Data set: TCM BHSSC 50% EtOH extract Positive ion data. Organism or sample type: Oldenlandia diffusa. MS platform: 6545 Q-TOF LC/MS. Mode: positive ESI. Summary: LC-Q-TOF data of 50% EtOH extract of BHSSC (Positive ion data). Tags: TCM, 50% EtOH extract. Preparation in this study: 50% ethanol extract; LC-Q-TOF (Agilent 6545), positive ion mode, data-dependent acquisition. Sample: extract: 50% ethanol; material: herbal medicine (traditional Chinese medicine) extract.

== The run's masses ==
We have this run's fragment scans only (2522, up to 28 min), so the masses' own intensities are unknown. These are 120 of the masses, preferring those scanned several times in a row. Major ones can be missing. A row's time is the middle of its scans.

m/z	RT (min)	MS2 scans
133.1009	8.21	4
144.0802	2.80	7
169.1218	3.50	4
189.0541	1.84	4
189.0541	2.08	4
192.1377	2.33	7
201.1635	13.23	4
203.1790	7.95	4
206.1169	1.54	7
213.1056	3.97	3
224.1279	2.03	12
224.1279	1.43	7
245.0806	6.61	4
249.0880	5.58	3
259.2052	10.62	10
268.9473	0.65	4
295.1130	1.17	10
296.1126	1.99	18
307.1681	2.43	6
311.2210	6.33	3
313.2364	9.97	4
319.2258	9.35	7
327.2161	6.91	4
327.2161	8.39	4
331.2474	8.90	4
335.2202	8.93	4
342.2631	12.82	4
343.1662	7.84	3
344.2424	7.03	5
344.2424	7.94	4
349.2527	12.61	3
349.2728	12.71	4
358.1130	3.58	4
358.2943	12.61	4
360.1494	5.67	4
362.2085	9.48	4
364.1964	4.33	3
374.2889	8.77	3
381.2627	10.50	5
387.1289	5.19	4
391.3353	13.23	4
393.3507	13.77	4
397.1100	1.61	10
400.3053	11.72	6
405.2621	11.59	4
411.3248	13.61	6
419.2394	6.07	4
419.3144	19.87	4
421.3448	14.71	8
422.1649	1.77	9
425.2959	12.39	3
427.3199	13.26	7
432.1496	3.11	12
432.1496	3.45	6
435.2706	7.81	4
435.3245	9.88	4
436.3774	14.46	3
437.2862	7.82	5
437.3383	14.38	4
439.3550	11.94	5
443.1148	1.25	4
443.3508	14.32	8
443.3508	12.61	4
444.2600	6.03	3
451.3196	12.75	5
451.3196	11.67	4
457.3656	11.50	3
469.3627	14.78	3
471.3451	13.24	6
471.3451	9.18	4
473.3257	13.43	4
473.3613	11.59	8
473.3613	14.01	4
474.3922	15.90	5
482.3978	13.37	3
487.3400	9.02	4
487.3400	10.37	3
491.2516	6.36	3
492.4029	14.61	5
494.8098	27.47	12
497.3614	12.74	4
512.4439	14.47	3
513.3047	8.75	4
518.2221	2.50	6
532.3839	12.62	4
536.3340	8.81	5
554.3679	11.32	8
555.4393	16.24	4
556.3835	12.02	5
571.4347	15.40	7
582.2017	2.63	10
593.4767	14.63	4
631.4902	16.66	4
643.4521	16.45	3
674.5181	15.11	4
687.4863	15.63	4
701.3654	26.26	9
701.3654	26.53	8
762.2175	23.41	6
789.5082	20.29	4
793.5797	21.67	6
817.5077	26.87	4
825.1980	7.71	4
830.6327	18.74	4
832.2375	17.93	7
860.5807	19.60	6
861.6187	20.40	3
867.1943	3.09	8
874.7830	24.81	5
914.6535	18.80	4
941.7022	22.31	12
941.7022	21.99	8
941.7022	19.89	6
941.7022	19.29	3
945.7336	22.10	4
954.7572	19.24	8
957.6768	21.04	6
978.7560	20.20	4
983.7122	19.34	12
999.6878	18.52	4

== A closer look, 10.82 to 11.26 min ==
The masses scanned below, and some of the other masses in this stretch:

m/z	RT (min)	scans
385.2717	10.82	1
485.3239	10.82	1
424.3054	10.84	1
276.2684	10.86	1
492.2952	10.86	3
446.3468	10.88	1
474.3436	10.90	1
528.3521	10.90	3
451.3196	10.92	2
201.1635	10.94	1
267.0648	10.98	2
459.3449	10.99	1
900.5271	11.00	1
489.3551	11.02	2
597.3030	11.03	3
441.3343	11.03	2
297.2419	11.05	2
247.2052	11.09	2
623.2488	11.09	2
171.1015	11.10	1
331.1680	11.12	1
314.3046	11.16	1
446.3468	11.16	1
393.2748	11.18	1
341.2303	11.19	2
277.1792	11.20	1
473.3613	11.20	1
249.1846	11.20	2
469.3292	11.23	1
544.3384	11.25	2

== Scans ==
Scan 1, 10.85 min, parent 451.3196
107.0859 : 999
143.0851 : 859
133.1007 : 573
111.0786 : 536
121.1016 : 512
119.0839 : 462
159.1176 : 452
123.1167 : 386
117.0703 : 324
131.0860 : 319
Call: Ion formula probably C30H43O3+. Confidence 0.85.
Peak formulas, by exact mass:
159.1176 = C12H15+
143.0851 = C11H11+
131.0860 = C10H11+
123.1167 = C9H15+
119.0839 = C9H11+
117.0703 = C9H9+
111.0786 = C7H11O+
107.0859 = C8H11+

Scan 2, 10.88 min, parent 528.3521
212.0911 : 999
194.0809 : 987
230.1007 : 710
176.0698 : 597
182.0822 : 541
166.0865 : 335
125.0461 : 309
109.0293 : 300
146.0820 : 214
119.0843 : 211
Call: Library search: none. Tentative formulas, best first: C28H50NO8+ 0.85. The first would be C28H49NO8 as [M+H]+. Assuming C28H50NO8+: fragment formulas: 230.1007 C10H16NO5+, 212.0911 C10H14NO4+, 194.0809 C10H12NO3+, 182.0822 C9H12NO3+, 176.0698 C10H10NO2+, 166.0865 C9H12NO2+, 146.0820 C6H12NO3+, 119.0843 C9H11+, 109.0293 C6H5O2+.

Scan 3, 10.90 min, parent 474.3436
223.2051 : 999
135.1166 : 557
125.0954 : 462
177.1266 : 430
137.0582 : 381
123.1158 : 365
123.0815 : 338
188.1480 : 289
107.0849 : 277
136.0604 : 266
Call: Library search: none. No formula scored well. By mass alone: 135.1166 C10H15+, 107.0849 C8H11+.

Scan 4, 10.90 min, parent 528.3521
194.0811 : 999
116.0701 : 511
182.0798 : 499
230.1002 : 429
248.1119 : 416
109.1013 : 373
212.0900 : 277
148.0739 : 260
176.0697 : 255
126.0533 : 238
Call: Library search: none. Tentative formulas, best first: C28H50NO8+ 0.84. The first would be C28H49NO8 as [M+H]+. Assuming C28H50NO8+: fragment formulas: 248.1119 C10H18NO6+, 230.1002 C10H16NO5+, 212.0900 C10H14NO4+, 194.0811 C10H12NO3+, 182.0798 C9H12NO3+, 176.0697 C10H10NO2+, 148.0739 C9H10NO+, 126.0533 C6H8NO2+, 116.0701 C5H10NO2+, 109.1013 C8H13+.

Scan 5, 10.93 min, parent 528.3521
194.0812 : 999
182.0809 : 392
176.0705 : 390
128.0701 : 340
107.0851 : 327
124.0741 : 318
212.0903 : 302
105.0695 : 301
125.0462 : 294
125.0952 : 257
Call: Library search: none. Tentative formulas, best first: C28H50NO8+ 0.60. Assuming C28H50NO8+: fragments: 212.0903 C10H14NO4+, 194.0812 C10H12NO3+, 182.0809 C9H12NO3+, 176.0705 C10H10NO2+, 128.0701 C6H10NO2+, 125.0952 C8H13O+, 124.0741 C7H10NO+, 107.0851 C8H11+, 105.0695 C8H9+.

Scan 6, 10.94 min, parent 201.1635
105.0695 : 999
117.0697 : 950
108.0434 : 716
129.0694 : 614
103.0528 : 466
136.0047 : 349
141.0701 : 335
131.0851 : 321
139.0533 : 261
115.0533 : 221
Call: Composition C15H21+; not identified further. Confidence 0.94.
Peak formulas, by exact mass:
131.0851 = C10H11+ loss of C5H10
129.0694 = C10H9+ loss of C5H12
117.0697 = C9H9+ loss of C6H12
115.0533 = C9H7+ loss of C6H14
105.0695 = C8H9+ loss of C7H12
103.0528 = C8H7+ loss of C7H14

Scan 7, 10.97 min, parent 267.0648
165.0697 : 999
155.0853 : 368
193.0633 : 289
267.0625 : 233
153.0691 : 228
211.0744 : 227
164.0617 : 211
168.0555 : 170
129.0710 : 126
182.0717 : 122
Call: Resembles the [M+H-H2O]+ spectrum of 2,2',5'-Trihydroxychalcone (O=C(C=Cc1ccccc1O)c1cc(O)ccc1O, m/z 239.0703); the precursor differs by +CO. Ion formula C16H11O4+. The link is tentative.
Peak formulas, by exact mass:
267.0625 = C16H11O4+ (precursor)
211.0744 = C14H11O2+ loss of C2O2
193.0633 = C14H9O+ loss of C2H2O3
165.0697 = C13H9+
153.0691 = C12H9+

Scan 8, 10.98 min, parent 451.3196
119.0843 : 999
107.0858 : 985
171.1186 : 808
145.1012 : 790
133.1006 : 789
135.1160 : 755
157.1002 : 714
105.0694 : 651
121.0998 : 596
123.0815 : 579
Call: Ion formula probably C30H43O3+. This scan alone may not settle the call. Confidence 0.81.
Peak formulas, by exact mass:
157.1002 = C12H13+
145.1012 = C11H13+
135.1160 = C10H15+
119.0843 = C9H11+
107.0858 = C8H11+
105.0694 = C8H9+

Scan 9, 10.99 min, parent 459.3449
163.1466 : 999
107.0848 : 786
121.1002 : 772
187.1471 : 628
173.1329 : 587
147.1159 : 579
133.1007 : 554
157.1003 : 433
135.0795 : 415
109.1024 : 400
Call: Ion formula probably C29H47O4+. Confidence 0.86.
Peak formulas, by exact mass:
187.1471 = C14H19+
173.1329 = C13H17+
163.1466 = C12H19+
157.1003 = C12H13+
147.1159 = C11H15+
135.0795 = C9H11O+
107.0848 = C8H11+

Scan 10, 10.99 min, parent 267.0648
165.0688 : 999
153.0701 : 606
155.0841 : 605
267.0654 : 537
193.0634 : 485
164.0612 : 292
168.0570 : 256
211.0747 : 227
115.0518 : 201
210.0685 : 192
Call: Composition C16H11O4+; not identified further. Confidence 0.99.
Peak formulas, by exact mass:
267.0654 = C16H11O4+ (precursor)
211.0747 = C14H11O2+ loss of C2O2
193.0634 = C14H9O+ loss of C2H2O3
165.0688 = C13H9+
153.0701 = C12H9+

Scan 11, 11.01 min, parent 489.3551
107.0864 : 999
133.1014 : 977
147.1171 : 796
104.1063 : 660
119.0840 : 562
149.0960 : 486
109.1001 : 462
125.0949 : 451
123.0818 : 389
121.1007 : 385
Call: Ion formula probably C30H49O5+. Confidence 0.82.
Peak formulas, by exact mass:
149.0960 = C10H13O+
147.1171 = C11H15+
125.0949 = C8H13O+
119.0840 = C9H11+
109.1001 = C8H13+
107.0864 = C8H11+

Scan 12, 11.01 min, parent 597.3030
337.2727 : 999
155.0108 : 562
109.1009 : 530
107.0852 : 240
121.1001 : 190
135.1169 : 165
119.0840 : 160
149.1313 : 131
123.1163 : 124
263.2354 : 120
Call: A weak lead: LPI 18:2, C27H49O12P, [M+H]+. Confidence 0.57.
Peak formulas, by exact mass:
337.2727 = C21H37O3+
263.2354 = C18H31O+
149.1313 = C11H17+
135.1169 = C10H15+
123.1163 = C9H15+
119.0840 = C9H11+
109.1009 = C8H13+
107.0852 = C8H11+

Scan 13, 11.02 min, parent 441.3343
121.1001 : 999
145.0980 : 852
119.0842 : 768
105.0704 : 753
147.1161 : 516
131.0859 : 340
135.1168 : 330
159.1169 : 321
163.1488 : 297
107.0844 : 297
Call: Ion formula probably C29H45O3+. This ion alone may not settle the call. Confidence 0.59.
Peak formulas, by exact mass:
163.1488 = C12H19+
159.1169 = C12H15+
147.1161 = C11H15+
135.1168 = C10H15+
131.0859 = C10H11+
119.0842 = C9H11+
107.0844 = C8H11+
105.0704 = C8H9+

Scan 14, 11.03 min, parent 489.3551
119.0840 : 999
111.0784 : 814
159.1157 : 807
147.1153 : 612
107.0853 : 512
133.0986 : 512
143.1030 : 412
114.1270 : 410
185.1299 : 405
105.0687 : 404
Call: Ion formula probably C30H49O5+.

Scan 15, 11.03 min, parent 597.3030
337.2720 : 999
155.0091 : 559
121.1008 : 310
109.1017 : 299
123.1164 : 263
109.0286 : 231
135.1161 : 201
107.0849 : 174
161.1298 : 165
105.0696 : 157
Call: A weak lead: LPI 18:2, C27H49O12P, [M+H]+. Confidence 0.57.
Peak formulas, by exact mass:
337.2720 = C21H37O3+
155.0091 = C3H8O5P+
135.1161 = C10H15+
123.1164 = C9H15+
109.1017 = C8H13+
109.0286 = C6H5O2+
107.0849 = C8H11+
105.0696 = C8H9+

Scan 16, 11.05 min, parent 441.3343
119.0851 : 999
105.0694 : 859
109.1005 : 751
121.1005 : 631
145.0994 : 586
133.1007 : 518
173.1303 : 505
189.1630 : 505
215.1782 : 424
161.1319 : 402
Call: Ion formula probably C29H45O3+. This ion alone may not settle the call. Confidence 0.56.
Peak formulas, by exact mass:
215.1782 = C16H23+
189.1630 = C14H21+
173.1303 = C13H17+
161.1319 = C12H17+
145.0994 = C11H13+
119.0851 = C9H11+
109.1005 = C8H13+
105.0694 = C8H9+

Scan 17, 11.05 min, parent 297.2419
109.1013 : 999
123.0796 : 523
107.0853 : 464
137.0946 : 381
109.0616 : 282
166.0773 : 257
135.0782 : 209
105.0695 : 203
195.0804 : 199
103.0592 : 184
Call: Ion C18H33O3+, likely [M+H]+ of C18H32O3; structure open. Confidence 0.81.
Peak formulas, by exact mass:
137.0946 = C9H13O+
123.0796 = C8H11O+
109.1013 = C8H13+
107.0853 = C8H11+
105.0695 = C8H9+

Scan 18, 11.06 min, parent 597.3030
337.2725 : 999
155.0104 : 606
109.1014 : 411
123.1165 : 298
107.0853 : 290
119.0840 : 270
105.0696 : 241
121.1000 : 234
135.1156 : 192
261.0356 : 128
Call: A weak lead: LPI 18:2, C27H49O12P, [M+H]+. Confidence 0.61.
Peak formulas, by exact mass:
337.2725 = C21H37O3+
261.0356 = C6H14O9P+
155.0104 = C3H8O5P+
135.1156 = C10H15+
123.1165 = C9H15+
119.0840 = C9H11+
109.1014 = C8H13+
107.0853 = C8H11+
105.0696 = C8H9+

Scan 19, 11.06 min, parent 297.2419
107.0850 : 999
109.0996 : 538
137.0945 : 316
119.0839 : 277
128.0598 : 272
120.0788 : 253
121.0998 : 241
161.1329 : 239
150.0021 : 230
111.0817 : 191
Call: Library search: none. Tentative formulas, best first: C18H33O3+ 0.70. Assuming C18H33O3+: assigned ions: 161.1329 C12H17+, 137.0945 C9H13O+, 119.0839 C9H11+, 109.0996 C8H13+, 107.0850 C8H11+.

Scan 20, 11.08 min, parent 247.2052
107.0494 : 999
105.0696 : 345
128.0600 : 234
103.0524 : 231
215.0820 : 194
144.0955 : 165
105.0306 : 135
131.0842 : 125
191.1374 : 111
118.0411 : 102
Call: Ion formula probably C17H27O+. Confidence 0.59.
Peak formulas, by exact mass:
131.0842 = C10H11+
107.0494 = C7H7O+
105.0696 = C8H9+

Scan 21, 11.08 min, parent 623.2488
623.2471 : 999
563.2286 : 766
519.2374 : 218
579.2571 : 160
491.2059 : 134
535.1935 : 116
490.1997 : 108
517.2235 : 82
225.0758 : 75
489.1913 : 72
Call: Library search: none. Tentative formulas, best first: C35H35N4O7+ 0.15. Precursor loses CO2 to 579.2571, C2H4O2 to 563.2286, C5H8O4 to 491.2059.

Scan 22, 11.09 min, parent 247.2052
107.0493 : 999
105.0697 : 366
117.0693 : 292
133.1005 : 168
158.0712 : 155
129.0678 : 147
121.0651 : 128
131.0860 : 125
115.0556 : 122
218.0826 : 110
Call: Ion C17H27O+, likely [M+H]+ of C17H26O; structure open. Confidence 0.73.
Candidates for C17H26O [M+H]+, with the chance of each:
heptadeca-1,7,9-trien-4-yn-3-ol, C=CC(O)C#CCC=CC=CCCCCCCC 0.21
3,3-dimethyl-4,6-di(propan-2-yl)-1,2-dihydroinden-5-ol, CC(C)c1cc2c(c(C(C)C)c1O)C(C)(C)CC2 0.04
2,6-ditert-butyl-4-prop-2-enylphenol, C=CCc1cc(C(C)(C)C)c(O)c(C(C)(C)C)c1 0.04
not listed 0.71
Peak formulas, by exact mass:
131.0860 = C10H11+
121.0651 = C8H9O+
117.0693 = C9H9+
107.0493 = C7H7O+
105.0697 = C8H9+

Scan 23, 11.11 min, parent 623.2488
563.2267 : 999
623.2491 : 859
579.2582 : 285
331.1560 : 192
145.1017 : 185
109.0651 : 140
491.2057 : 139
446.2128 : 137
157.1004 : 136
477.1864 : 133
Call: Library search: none. No formula scored well. Precursor loses CO2 to 579.2582, C2H4O2 to 563.2267, C5H8O4 to 491.2057, C6H10O4 to 477.1864. By mass alone: 145.1017 C11H13+.

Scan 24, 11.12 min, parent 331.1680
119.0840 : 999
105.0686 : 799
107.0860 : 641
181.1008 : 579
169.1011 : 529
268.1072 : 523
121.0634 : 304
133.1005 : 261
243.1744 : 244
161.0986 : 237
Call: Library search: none. No formula scored well. By mass alone: 169.1011 C13H13+, 107.0860 C8H11+.

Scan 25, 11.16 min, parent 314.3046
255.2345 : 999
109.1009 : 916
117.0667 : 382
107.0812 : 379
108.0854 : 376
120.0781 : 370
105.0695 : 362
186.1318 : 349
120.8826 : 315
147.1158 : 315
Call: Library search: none. No formula scored well. By mass alone: 109.1009 C8H13+, 105.0695 C8H9+.

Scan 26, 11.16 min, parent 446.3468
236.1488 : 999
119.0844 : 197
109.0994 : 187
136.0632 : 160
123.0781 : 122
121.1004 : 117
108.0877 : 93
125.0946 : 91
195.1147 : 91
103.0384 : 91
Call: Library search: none. No formula scored well. By mass alone: 103.0384 C4H7O3+.

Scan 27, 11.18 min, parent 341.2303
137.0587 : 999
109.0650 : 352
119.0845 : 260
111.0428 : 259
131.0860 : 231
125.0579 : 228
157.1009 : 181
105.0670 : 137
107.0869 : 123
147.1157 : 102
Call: Ion formula probably C19H33O5+. This ion alone may not settle the call. Confidence 0.74.
Peak formulas, by exact mass:
157.1009 = C12H13+
147.1157 = C11H15+
137.0587 = C8H9O2+
131.0860 = C10H11+
125.0579 = C7H9O2+
119.0845 = C9H11+
111.0428 = C6H7O2+
109.0650 = C7H9O+

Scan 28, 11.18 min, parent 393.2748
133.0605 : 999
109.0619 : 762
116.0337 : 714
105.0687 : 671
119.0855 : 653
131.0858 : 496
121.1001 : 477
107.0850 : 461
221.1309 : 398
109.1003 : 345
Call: Probably FA 18:3 amide of asparagine, C22H36N2O4, as [M+H]+. Confidence 0.74.
Peak formulas, by exact mass:
133.0605 = C4H9N2O3+
131.0858 = C10H11+
119.0855 = C9H11+
116.0337 = C4H6NO3+
109.1003 = C8H13+
107.0850 = C8H11+
105.0687 = C8H9+

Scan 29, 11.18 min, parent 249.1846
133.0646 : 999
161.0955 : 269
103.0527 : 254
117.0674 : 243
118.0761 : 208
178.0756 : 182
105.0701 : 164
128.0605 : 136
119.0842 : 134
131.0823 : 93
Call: Ion C16H25O2+, likely [M+H]+ of C16H24O2; structure open. Confidence 0.71.
Peak formulas, by exact mass:
161.0955 = C11H13O+ loss of C5H12O
133.0646 = C9H9O+
119.0842 = C9H11+
105.0701 = C8H9+
103.0527 = C8H7+

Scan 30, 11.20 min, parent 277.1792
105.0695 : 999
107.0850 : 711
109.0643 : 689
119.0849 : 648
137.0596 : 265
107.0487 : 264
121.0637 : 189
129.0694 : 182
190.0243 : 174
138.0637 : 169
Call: Ion C17H25O3+, likely [M+H]+ of C17H24O3; structure open. Confidence 0.81.
Peak formulas, by exact mass:
137.0596 = C8H9O2+
129.0694 = C10H9+
121.0637 = C8H9O+
119.0849 = C9H11+
109.0643 = C7H9O+
107.0850 = C8H11+
107.0487 = C7H7O+
105.0695 = C8H9+

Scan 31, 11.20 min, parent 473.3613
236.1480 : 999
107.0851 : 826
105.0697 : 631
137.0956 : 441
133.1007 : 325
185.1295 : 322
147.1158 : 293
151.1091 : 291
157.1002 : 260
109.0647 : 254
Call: Ion formula probably C30H49O4+. Confidence 0.84.
Peak formulas, by exact mass:
157.1002 = C12H13+
147.1158 = C11H15+
137.0956 = C9H13O+
109.0647 = C7H9O+
107.0851 = C8H11+
105.0697 = C8H9+

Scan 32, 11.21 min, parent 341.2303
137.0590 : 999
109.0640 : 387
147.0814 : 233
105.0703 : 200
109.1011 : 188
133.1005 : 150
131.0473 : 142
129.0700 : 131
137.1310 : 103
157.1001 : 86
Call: Ion formula probably C19H33O5+. This ion alone may not settle the call. Confidence 0.71.
Peak formulas, by exact mass:
157.1001 = C12H13+
137.1310 = C10H17+
137.0590 = C8H9O2+
131.0473 = C9H7O+
129.0700 = C10H9+
109.1011 = C8H13+
109.0640 = C7H9O+
105.0703 = C8H9+

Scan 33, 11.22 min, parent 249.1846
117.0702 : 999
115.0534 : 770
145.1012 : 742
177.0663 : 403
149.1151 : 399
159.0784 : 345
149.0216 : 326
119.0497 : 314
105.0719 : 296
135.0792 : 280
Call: Ion formula probably C16H25O2+. Confidence 0.87.
Peak formulas, by exact mass:
145.1012 = C11H13+
135.0792 = C9H11O+
119.0497 = C8H7O+
117.0702 = C9H9+
115.0534 = C9H7+

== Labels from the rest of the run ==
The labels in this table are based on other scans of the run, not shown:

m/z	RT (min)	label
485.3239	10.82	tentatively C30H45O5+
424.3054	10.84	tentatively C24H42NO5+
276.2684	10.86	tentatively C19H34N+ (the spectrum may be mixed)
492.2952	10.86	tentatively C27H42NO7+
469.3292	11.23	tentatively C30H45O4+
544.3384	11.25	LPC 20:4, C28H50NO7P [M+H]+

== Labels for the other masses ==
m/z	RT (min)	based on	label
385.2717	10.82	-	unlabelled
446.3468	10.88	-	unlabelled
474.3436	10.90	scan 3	unlabelled
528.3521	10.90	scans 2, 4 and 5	unlabelled
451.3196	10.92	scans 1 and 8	tentatively C30H43O3+
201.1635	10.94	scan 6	C15H21+
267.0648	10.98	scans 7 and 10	C16H11O4+
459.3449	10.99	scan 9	tentatively C29H47O4+
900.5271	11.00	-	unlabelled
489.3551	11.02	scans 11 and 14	tentatively C30H49O5+
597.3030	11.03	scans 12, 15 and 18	tentatively LPI 18:2, C27H49O12P [M+H]+
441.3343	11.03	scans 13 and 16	tentatively C29H45O3+
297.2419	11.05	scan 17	probably C18H32O3 [M+H]+
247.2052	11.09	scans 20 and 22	probably C17H26O [M+H]+
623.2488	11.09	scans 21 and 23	unlabelled
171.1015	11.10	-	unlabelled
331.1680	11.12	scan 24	unlabelled
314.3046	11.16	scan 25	unlabelled
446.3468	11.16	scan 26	unlabelled
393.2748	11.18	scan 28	likely FA 18:3 amide of asparagine, C22H36N2O4 [M+H]+
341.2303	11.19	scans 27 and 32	tentatively C19H33O5+
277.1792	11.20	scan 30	probably C17H24O3 [M+H]+
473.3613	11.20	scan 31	tentatively C30H49O4+
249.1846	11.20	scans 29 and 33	probably C16H24O2 [M+H]+